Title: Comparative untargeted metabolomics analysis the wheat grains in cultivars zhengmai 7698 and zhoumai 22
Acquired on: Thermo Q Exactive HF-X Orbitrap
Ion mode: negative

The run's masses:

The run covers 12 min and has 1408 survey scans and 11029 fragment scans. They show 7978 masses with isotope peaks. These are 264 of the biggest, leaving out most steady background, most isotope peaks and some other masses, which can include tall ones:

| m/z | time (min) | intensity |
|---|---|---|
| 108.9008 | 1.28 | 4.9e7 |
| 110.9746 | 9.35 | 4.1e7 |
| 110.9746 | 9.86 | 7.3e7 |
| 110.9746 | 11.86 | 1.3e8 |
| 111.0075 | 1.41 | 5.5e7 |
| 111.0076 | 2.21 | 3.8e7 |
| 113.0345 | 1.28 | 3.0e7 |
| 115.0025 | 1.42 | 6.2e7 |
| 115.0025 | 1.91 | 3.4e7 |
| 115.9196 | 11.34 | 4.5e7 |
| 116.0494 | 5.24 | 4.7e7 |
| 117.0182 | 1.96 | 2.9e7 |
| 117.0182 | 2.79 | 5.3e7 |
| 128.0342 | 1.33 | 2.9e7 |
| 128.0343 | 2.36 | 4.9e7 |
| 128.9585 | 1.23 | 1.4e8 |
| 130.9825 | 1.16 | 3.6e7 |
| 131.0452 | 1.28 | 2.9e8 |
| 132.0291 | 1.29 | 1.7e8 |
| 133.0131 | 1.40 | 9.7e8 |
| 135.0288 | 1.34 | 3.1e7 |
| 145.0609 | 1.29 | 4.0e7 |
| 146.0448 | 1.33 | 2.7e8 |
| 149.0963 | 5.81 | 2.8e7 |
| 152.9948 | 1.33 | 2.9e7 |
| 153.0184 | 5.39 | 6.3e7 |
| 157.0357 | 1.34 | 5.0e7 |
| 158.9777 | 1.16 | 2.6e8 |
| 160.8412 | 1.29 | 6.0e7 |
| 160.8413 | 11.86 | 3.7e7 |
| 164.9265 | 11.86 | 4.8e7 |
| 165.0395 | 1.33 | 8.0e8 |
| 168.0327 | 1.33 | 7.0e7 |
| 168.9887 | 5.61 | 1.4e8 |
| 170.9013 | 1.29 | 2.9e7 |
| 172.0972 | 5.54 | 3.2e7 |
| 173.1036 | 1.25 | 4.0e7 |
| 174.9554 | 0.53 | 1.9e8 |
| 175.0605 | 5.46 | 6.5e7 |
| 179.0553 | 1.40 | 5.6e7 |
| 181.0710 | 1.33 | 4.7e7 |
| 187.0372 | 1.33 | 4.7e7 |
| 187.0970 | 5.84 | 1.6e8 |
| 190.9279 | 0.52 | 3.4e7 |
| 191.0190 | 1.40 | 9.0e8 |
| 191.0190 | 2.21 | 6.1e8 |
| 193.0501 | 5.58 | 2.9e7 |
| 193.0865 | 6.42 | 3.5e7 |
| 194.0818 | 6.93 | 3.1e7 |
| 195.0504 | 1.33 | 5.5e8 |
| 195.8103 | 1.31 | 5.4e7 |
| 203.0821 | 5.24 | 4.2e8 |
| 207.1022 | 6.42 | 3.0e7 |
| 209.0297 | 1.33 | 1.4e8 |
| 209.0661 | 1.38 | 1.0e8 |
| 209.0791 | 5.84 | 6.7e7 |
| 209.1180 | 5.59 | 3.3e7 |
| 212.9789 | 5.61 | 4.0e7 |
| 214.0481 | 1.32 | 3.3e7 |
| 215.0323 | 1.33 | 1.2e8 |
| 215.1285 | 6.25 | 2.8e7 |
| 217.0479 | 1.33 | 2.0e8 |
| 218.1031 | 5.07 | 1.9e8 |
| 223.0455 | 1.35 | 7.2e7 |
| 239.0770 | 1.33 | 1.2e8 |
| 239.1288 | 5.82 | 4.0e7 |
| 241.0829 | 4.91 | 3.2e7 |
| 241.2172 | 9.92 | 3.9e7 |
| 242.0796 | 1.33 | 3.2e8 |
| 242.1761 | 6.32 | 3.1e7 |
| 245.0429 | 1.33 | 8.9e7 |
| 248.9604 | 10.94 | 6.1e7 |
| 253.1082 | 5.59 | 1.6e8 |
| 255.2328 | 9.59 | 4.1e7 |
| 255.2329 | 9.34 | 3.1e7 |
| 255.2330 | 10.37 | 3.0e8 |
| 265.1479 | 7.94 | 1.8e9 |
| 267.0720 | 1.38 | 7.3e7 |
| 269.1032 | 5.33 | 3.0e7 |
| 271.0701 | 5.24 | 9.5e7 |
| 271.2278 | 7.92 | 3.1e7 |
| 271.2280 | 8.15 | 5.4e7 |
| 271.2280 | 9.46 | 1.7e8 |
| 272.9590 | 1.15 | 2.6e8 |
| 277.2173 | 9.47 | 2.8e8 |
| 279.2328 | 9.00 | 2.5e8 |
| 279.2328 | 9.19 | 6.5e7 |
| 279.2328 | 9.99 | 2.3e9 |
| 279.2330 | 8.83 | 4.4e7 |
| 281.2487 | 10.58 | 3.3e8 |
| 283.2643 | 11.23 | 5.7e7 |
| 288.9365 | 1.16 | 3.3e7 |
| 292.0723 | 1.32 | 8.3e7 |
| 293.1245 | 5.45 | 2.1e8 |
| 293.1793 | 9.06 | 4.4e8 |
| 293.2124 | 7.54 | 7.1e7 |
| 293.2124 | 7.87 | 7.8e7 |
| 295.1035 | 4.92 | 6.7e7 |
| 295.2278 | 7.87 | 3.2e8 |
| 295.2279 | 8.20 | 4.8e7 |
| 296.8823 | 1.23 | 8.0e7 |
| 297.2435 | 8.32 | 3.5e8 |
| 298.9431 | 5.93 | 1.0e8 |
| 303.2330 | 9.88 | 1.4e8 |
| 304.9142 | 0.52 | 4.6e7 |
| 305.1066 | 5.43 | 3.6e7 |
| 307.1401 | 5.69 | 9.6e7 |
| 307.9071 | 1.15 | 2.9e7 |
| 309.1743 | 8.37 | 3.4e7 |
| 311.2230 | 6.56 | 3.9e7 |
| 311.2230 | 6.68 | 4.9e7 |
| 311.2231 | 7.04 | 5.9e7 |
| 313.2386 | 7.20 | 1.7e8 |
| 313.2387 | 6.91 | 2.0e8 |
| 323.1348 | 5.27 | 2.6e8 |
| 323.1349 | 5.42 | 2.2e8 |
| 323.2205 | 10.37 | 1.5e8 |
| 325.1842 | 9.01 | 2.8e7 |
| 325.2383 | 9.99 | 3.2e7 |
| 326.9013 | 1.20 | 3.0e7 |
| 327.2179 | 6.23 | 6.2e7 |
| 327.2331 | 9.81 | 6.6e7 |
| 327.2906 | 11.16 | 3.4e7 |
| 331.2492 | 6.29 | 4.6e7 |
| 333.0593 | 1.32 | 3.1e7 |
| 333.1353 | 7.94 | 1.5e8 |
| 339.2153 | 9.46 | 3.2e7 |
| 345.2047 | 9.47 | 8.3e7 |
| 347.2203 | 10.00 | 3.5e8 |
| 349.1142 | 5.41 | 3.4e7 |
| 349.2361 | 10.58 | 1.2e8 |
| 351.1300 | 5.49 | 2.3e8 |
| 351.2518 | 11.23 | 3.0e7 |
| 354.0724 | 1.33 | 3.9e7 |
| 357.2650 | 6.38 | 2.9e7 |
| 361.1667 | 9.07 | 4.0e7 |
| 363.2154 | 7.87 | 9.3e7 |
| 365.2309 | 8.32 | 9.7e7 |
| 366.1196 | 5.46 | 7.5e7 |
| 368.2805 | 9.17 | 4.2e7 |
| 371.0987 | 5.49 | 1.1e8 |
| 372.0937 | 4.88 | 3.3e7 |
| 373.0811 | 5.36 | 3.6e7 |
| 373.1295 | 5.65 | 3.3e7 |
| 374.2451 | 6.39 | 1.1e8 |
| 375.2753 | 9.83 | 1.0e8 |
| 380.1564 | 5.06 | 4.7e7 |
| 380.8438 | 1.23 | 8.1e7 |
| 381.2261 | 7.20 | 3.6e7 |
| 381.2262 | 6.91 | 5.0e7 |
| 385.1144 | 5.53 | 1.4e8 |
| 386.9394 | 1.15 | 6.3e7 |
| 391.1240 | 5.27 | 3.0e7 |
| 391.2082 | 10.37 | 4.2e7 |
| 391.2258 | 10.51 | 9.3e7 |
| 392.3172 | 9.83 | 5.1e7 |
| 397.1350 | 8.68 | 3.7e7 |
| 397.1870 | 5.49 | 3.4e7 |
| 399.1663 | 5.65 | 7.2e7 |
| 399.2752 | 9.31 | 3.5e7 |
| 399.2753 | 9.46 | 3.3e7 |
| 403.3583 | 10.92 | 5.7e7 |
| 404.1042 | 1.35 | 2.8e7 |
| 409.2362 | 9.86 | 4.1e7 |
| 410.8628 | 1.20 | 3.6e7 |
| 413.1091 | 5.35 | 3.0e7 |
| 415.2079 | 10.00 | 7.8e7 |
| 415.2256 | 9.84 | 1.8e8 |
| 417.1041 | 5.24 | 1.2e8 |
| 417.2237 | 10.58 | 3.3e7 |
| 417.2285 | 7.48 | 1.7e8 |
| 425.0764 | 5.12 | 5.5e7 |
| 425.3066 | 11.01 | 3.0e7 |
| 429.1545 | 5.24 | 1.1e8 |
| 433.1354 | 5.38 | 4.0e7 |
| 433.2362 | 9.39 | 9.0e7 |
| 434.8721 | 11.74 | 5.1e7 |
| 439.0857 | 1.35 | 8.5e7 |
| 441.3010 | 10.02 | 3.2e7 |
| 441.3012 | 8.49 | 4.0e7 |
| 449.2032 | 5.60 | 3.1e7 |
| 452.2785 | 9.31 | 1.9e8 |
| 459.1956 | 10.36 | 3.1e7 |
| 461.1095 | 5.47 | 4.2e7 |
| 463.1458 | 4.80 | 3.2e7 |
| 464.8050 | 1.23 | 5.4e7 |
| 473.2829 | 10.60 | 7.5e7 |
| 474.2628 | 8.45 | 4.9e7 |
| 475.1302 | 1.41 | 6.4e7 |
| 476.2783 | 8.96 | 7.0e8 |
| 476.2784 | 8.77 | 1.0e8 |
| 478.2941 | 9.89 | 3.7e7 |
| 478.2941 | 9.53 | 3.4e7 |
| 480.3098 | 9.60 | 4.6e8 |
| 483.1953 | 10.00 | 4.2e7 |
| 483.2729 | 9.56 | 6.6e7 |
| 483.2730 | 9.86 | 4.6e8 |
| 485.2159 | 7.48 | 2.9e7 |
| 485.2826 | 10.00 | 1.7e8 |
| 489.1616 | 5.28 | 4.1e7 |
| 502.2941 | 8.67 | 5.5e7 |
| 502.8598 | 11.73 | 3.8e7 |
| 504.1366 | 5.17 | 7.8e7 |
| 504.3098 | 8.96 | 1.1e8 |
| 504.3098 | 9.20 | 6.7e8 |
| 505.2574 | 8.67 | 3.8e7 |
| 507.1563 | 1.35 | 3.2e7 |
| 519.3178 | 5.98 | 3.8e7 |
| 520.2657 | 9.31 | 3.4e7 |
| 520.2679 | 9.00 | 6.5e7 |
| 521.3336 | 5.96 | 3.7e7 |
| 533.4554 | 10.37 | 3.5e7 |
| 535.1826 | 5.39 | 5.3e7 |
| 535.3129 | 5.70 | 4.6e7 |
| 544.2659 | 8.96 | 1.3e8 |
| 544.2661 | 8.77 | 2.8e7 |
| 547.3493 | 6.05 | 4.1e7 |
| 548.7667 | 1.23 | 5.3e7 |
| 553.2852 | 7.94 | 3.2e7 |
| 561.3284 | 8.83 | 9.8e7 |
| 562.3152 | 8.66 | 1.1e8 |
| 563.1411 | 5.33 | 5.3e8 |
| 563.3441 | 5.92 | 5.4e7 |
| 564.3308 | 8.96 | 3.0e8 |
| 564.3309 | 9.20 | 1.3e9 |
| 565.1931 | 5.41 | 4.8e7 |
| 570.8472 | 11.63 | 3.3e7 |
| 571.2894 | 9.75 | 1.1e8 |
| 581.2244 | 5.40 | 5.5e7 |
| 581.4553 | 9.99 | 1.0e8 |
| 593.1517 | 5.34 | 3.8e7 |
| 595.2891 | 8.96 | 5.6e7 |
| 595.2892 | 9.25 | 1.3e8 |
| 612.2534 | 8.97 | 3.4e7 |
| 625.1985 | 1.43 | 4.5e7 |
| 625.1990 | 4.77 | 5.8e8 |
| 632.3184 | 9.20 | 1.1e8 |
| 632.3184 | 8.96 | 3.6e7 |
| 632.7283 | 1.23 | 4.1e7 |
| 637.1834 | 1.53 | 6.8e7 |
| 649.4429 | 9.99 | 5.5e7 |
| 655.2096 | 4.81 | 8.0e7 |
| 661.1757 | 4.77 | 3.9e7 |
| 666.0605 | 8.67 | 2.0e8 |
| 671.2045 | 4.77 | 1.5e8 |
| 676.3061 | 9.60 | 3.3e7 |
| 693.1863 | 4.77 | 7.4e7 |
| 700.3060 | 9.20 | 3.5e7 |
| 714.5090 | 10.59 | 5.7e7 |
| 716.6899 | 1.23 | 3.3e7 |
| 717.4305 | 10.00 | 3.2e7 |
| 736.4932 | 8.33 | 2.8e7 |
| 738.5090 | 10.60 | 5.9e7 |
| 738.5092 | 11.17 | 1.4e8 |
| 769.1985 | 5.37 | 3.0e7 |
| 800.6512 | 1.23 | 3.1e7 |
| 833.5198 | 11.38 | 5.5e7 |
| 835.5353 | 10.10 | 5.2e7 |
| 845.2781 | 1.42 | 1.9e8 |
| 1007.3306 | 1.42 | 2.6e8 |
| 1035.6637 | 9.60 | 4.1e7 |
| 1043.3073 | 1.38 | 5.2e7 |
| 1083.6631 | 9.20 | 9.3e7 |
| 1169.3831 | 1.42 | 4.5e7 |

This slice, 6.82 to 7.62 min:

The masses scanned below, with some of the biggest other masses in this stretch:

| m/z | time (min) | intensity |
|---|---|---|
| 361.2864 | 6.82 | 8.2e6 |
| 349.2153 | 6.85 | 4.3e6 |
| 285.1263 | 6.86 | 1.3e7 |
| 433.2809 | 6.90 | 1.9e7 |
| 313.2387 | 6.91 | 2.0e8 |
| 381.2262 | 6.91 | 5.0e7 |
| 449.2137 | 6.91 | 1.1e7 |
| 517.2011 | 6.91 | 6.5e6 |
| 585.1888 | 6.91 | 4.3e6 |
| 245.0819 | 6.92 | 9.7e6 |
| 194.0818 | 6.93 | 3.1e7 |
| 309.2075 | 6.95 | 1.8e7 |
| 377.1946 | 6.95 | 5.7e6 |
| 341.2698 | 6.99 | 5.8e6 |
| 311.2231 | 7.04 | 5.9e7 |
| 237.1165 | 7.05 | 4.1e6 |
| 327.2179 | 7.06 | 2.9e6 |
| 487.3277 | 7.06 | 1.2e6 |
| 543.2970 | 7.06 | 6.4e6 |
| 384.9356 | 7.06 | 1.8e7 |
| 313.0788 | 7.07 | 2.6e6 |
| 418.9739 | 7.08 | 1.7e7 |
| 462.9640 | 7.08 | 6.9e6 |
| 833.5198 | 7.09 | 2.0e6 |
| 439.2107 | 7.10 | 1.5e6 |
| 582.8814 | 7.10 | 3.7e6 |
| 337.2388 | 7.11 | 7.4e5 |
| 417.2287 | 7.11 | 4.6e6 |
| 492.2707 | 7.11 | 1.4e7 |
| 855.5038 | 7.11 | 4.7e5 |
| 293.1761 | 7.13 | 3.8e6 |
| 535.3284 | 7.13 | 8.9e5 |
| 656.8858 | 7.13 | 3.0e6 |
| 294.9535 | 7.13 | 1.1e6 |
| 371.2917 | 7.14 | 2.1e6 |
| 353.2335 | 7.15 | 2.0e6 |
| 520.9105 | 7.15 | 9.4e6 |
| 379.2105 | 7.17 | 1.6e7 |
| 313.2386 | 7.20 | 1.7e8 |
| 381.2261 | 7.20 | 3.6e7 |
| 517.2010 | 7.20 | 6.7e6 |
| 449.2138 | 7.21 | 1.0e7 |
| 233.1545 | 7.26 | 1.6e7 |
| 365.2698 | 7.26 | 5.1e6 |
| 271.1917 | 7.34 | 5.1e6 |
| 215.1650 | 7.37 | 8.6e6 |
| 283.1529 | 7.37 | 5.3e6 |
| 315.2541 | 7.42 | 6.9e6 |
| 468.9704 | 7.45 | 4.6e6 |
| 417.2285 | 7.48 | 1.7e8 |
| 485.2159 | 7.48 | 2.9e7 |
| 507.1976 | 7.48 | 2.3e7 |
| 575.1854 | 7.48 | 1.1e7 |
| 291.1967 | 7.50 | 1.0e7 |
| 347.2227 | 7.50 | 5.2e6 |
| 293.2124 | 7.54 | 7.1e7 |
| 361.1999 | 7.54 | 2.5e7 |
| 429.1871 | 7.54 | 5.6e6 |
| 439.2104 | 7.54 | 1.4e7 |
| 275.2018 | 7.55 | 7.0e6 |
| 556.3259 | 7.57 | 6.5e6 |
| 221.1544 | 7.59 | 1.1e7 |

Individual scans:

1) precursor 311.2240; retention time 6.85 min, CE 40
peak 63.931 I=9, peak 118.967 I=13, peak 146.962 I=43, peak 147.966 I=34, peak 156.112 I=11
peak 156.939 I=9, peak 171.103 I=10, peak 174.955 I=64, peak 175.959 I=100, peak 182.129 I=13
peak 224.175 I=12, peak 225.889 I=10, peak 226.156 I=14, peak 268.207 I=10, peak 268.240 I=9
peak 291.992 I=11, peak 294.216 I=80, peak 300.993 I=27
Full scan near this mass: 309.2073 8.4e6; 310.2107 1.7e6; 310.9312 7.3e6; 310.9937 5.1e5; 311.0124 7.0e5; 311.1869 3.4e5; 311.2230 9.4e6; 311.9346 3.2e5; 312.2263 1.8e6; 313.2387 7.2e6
Tentative composition C18H31O4-. This scan alone may not settle the call. Much of the strong signal is not assigned to this ion. The spectrum may be mixed.

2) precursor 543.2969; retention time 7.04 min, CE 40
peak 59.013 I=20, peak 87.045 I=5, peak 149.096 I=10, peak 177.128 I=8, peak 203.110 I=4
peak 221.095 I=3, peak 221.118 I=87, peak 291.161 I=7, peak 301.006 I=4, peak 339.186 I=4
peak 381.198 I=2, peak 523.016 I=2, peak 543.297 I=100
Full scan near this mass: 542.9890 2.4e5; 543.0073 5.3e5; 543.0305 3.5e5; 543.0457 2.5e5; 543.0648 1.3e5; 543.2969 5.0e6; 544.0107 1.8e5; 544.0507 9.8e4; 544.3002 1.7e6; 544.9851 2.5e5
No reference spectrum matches. Formula: undetermined.

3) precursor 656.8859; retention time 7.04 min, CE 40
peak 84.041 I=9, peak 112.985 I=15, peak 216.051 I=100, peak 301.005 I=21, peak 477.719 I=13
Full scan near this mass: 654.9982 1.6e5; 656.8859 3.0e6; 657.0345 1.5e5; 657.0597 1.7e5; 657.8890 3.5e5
Reads as inorganic or metal-containing ion. This scan alone may not settle the call. Confidence 0.78.

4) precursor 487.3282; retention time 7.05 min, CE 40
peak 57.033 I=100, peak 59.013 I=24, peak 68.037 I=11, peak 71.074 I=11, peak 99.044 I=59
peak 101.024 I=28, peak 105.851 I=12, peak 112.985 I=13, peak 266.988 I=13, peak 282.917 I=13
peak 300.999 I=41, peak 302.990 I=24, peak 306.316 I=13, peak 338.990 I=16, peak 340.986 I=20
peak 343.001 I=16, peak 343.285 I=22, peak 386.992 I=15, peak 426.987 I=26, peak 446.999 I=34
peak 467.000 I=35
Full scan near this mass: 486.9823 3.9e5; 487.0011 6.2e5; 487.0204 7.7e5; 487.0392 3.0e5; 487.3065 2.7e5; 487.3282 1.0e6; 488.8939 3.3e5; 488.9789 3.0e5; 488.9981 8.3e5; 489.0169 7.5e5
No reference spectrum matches. Formula: undetermined. The spectrum may be mixed.

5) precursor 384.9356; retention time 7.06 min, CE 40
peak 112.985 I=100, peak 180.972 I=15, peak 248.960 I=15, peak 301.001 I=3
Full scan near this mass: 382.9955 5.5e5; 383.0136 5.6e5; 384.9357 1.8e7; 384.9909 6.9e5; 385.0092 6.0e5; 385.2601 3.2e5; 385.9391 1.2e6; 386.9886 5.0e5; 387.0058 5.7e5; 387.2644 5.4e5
Probably not a sample metabolite as such: salt cluster ion, C6O6F9Na2-. Confidence 0.96.

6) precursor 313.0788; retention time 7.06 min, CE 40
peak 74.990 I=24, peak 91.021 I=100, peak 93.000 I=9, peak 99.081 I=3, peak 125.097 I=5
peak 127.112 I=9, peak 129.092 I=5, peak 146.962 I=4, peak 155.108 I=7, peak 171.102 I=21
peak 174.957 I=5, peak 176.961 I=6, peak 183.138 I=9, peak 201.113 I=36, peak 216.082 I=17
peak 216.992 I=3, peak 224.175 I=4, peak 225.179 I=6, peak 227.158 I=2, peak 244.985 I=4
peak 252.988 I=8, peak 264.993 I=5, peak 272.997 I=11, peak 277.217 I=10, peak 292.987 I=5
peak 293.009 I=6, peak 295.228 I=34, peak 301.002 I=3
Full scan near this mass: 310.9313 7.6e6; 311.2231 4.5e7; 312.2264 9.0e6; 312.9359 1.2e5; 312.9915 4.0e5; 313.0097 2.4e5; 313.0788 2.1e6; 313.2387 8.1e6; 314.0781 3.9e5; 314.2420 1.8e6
Tentative composition C11H13N4O7-. The call may need more than this one scan. The spectrum may be mixed.

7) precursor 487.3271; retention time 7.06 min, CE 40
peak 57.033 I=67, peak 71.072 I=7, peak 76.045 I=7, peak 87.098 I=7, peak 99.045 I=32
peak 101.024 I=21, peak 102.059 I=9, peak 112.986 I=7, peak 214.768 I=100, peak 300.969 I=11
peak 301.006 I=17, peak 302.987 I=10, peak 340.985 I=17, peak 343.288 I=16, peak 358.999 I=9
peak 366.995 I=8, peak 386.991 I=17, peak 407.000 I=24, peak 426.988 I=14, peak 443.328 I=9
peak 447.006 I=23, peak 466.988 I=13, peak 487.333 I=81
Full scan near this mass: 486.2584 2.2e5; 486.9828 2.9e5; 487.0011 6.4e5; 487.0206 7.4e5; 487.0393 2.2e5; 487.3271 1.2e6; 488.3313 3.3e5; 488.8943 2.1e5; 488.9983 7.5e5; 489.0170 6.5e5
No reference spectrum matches. Formula: undetermined. The spectrum may be mixed.

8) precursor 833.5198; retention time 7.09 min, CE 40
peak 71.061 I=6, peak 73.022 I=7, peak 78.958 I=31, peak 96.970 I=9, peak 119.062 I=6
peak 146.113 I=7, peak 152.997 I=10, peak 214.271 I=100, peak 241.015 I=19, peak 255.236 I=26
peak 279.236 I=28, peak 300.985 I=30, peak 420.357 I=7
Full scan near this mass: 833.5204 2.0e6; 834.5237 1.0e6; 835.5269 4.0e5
Tentative composition C43H78O13P-. This scan alone may not settle the call. Much of the strong signal is not assigned to this ion.

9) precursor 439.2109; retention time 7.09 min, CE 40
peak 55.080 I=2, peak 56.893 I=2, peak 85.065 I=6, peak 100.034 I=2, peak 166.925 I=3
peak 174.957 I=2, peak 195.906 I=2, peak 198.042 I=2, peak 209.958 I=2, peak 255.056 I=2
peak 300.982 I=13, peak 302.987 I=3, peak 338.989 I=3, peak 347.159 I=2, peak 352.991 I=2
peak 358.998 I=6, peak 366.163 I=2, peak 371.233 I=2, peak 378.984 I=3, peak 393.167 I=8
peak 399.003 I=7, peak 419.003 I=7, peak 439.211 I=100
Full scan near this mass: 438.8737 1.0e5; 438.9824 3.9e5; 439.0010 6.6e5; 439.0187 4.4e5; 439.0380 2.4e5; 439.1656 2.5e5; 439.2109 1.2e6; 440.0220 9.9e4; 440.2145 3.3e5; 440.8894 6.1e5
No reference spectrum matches. Formula: undetermined. Neutral losses: C2H6O to 393.167. The spectrum may be mixed.

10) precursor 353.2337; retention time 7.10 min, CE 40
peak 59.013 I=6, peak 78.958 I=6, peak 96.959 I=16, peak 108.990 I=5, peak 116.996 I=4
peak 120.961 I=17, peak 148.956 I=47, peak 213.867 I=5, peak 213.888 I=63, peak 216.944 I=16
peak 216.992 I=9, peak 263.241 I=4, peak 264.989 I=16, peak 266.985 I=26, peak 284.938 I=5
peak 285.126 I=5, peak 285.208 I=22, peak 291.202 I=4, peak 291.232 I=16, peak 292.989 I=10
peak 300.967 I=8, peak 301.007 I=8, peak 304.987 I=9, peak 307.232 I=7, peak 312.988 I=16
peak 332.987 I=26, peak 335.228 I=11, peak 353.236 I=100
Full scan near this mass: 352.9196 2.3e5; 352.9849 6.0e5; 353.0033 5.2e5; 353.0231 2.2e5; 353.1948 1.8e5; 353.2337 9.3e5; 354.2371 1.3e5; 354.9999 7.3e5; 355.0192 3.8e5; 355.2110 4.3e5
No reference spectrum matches. Formula: undetermined. The spectrum may be mixed.

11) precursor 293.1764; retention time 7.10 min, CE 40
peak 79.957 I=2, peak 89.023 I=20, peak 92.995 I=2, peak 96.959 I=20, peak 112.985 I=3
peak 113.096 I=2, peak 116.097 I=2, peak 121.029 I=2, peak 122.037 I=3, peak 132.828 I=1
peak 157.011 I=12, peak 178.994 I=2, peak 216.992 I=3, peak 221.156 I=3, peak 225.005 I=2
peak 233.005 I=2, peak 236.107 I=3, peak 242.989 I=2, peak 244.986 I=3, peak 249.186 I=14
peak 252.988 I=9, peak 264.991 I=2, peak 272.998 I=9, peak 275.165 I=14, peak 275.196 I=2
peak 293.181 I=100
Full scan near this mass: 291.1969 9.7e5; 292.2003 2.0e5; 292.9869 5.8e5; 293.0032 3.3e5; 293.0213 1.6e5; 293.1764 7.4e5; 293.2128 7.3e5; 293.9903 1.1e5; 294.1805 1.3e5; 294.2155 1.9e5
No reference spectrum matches. Formula: undetermined. Neutral losses: H2O to 275.165. The spectrum may be mixed.

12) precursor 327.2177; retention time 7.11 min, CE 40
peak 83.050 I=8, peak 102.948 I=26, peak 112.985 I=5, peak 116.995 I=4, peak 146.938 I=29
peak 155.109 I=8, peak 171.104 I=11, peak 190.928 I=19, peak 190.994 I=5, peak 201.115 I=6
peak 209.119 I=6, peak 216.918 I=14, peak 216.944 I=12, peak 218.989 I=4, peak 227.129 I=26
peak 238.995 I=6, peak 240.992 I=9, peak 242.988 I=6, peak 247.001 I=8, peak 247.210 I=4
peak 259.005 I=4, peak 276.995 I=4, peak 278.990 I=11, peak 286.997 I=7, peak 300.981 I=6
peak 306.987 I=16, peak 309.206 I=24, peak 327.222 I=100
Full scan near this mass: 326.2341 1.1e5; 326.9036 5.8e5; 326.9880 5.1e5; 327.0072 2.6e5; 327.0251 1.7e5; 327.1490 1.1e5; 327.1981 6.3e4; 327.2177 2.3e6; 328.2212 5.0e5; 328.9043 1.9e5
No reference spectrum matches. Formula: undetermined. Neutral losses: H2O to 309.206.

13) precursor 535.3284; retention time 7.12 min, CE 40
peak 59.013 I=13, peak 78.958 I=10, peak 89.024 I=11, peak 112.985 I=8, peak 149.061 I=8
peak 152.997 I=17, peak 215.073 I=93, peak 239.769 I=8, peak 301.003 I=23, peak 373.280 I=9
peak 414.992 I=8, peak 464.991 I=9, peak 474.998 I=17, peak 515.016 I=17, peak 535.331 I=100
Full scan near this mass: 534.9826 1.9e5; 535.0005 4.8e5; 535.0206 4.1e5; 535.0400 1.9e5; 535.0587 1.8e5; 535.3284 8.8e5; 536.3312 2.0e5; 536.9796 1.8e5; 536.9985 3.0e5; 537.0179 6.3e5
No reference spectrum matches. Formula: undetermined. The spectrum may be mixed.

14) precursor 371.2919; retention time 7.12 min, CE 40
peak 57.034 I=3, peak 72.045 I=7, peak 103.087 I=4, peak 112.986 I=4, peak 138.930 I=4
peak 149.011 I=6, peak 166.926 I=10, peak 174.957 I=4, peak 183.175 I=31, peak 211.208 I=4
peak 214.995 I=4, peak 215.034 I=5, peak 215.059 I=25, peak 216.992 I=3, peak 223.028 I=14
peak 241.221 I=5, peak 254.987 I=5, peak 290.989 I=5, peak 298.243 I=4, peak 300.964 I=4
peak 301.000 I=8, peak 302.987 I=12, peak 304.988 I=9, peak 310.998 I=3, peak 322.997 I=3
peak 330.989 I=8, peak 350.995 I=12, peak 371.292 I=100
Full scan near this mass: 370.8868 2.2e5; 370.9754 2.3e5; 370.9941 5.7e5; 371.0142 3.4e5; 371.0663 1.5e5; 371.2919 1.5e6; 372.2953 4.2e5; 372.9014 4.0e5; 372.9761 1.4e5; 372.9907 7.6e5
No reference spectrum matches. Formula: undetermined. The spectrum may be mixed.

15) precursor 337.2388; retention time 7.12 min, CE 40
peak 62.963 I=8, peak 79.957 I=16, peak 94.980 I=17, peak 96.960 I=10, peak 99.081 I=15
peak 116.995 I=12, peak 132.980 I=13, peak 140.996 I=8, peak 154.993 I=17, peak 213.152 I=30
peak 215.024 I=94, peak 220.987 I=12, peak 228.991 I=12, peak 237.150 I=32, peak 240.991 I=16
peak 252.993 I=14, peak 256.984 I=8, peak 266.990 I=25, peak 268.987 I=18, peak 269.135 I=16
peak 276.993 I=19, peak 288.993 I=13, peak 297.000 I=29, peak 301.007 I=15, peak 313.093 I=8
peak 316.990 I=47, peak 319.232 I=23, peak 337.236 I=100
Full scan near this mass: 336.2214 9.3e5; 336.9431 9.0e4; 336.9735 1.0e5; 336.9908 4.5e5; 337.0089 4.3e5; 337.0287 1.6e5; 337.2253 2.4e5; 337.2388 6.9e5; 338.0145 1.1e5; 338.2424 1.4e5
Tentative composition C20H33O4-. Much of the strong signal is not assigned to this ion. The spectrum may be mixed.

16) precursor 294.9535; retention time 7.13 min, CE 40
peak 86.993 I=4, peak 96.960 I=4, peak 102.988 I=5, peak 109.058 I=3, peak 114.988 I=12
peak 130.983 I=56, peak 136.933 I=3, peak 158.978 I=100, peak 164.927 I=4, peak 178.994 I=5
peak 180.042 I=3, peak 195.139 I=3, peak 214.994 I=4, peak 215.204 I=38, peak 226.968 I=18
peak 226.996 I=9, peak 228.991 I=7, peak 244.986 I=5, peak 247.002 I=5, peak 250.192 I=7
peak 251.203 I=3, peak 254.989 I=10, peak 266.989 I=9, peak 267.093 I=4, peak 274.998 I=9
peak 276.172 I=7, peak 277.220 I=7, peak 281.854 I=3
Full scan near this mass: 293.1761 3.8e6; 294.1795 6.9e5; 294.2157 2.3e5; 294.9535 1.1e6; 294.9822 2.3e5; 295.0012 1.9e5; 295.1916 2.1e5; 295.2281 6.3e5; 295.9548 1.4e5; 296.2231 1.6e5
Reads as inorganic or metal-containing ion. This scan alone may not settle the call. Confidence 0.78. The spectrum may be mixed.

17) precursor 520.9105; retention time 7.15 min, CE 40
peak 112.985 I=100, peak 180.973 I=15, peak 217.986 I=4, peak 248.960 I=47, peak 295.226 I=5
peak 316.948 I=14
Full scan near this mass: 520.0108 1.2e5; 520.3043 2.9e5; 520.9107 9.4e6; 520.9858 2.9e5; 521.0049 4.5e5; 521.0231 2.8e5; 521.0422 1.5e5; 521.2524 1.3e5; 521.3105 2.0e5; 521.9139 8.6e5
Reads as inorganic or metal-containing ion. Confidence 0.80.

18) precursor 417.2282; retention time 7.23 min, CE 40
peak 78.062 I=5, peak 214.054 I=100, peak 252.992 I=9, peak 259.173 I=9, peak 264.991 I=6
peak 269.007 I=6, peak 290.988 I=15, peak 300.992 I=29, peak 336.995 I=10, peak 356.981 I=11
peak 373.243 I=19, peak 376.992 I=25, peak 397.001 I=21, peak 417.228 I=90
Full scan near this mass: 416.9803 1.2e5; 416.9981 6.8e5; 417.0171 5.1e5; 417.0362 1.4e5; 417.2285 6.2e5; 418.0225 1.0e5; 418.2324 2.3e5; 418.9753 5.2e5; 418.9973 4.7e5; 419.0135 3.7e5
The ion is C24H33O6-. This scan alone may not settle the call. Much of the strong signal is not assigned to this ion. The spectrum may be mixed.

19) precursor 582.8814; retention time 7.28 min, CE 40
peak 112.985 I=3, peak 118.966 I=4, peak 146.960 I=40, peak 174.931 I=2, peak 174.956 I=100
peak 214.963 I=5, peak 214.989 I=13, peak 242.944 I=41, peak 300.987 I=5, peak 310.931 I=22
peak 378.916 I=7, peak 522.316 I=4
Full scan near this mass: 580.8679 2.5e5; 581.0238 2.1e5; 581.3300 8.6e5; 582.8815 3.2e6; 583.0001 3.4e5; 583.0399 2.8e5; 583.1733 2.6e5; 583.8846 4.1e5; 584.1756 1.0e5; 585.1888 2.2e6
Reads as inorganic or metal-containing ion. Confidence 0.80.

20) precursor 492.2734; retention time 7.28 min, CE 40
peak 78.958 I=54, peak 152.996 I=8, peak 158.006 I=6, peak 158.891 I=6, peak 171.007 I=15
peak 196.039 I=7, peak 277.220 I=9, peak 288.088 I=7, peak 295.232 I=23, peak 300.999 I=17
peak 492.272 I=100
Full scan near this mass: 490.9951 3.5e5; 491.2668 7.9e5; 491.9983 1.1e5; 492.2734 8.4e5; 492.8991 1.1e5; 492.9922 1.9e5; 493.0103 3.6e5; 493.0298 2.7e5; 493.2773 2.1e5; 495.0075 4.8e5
Tentative composition C23H43NO8P-. This scan alone may not settle the call. Confidence 0.72.
Fragment ions: 78.958 O3P- | 492.272 C23H43NO8P- (precursor)
Chance of each structure for C23H44NO8P [M-H]-: 12% CCCCCCC=CCCCCCCCC(=O)NCCOP(=O)(O)OCC(O)COC(C)=O | 5% CCCC=CCCCCCCCC(=O)NCCOP(=O)(O)OCC(O)COC(=O)CCCC | 5% CCCCCCCCC=CCCCCCCCC(=O)OCCOP(=O)(O)OCC(N)C(=O)O | 3% CCCCC=CCCCCCCCC(=O)NCCOP(=O)(O)OCC(O)COC(=O)CCC | 3% CCCCCCC=CCCCCCCCC(=O)OCC(O)COP(=O)(O)OCCNC(C)=O | 72% not listed

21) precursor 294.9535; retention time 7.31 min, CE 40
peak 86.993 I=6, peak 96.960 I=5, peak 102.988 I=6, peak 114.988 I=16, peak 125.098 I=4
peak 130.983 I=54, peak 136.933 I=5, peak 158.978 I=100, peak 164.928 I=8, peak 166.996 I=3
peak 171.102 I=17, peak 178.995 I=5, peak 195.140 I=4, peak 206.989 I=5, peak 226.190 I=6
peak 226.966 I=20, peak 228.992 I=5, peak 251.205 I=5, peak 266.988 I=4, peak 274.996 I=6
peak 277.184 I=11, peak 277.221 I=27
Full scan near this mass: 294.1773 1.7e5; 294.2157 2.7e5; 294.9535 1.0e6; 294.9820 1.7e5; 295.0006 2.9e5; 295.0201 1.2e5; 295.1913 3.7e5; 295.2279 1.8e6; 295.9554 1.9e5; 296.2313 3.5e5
Reads as inorganic or metal-containing ion. This scan alone may not settle the call. Confidence 0.78. The spectrum may be mixed.

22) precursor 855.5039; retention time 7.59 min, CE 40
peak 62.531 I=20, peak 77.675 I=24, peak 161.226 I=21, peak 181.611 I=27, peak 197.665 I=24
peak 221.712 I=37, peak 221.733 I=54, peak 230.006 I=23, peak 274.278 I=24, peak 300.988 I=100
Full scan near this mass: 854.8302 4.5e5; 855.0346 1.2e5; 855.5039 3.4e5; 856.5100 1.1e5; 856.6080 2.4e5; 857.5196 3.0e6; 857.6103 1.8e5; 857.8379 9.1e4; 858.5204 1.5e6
Tentative composition C45H76O13P-. This scan alone may not settle the call. Much of the strong signal is not assigned to this ion. The spectrum may be mixed.

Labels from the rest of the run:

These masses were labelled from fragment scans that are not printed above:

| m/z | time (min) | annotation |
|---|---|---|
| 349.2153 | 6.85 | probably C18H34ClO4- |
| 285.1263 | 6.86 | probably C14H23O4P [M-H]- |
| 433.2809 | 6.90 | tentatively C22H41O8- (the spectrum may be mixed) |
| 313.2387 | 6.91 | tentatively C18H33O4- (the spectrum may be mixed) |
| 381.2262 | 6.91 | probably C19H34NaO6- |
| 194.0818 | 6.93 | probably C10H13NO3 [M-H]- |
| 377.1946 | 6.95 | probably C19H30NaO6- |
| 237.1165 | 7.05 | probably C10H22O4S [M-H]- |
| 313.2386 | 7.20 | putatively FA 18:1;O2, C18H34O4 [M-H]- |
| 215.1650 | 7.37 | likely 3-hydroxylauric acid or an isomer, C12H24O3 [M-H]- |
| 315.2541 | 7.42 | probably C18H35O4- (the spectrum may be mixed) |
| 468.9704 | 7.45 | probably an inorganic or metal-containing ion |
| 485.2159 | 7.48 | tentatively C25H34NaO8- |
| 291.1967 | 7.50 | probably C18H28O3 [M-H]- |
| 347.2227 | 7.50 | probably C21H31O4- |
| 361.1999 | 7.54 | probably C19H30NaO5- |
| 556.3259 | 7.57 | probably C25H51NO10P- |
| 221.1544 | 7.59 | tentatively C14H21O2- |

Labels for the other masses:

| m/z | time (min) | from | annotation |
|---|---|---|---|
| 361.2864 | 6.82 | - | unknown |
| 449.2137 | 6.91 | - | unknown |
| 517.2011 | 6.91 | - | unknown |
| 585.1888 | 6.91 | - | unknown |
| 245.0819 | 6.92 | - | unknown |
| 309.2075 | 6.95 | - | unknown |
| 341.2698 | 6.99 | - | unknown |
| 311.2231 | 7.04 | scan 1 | tentatively C18H31O4- (the spectrum may be mixed) |
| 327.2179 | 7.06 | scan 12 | unknown |
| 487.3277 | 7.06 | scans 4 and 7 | unknown |
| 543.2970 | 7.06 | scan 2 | unknown |
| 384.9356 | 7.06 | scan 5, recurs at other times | probably a salt cluster ion (perhaps background, or a peak's tail) |
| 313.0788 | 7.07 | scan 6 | tentatively C11H13N4O7- (the spectrum may be mixed) |
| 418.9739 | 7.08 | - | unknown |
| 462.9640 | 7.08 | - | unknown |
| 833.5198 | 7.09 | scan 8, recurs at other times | tentatively C43H78O13P- (the spectrum may be mixed) (perhaps background, or a peak's tail) |
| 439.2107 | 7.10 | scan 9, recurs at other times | unknown (perhaps background, or a peak's tail) |
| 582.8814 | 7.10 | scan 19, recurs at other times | probably an inorganic or metal-containing ion (perhaps background, or a peak's tail) |
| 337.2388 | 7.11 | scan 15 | tentatively C20H33O4- (the spectrum may be mixed) |
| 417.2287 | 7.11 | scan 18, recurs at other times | probably C24H33O6- (the spectrum may be mixed) (perhaps background, or a peak's tail) |
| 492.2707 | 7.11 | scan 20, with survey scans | probably an isotope peak of 491.2670, and not the ion that its scan alone suggests |
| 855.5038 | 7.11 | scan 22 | tentatively C45H76O13P- (the spectrum may be mixed) |
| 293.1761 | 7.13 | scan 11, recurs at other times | unknown (perhaps background, or a peak's tail) |
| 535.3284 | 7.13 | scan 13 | unknown |
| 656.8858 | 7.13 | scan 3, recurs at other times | probably an inorganic or metal-containing ion (perhaps background, or a peak's tail) |
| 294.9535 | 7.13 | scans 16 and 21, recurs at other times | probably an inorganic or metal-containing ion (perhaps background, or a peak's tail) |
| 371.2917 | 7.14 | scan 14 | unknown |
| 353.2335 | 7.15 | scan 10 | unknown |
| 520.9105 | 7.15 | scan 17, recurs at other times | probably an inorganic or metal-containing ion (perhaps background, or a peak's tail) |
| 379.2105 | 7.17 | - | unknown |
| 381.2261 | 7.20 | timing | probably [M-H+HCOONa]- of the molecule that gives 313.2386 (putatively FA 18:1;O2) |
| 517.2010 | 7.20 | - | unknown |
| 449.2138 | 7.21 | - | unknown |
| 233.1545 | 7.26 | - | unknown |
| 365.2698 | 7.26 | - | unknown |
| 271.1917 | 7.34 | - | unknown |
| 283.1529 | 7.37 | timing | probably [M-H+HCOONa]- of the molecule that gives 215.1650 (likely 3-hydroxylauric acid or an isomer) |
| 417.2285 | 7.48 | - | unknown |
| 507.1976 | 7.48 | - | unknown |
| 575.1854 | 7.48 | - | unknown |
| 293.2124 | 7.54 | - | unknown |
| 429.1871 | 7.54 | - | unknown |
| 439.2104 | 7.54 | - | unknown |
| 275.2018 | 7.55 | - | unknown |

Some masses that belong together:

- At 7.20 min, 2 masses probably come from one molecule, putatively FA 18:1;O2 (C18H34O4): 313.2386 [M-H]- and 381.2261 [M-H+HCOONa]-.
- At 7.37 min, 2 masses probably come from one molecule, likely 3-hydroxylauric acid or an isomer (C12H24O3): 215.1650 [M-H]- and 283.1529 [M-H+HCOONa]-.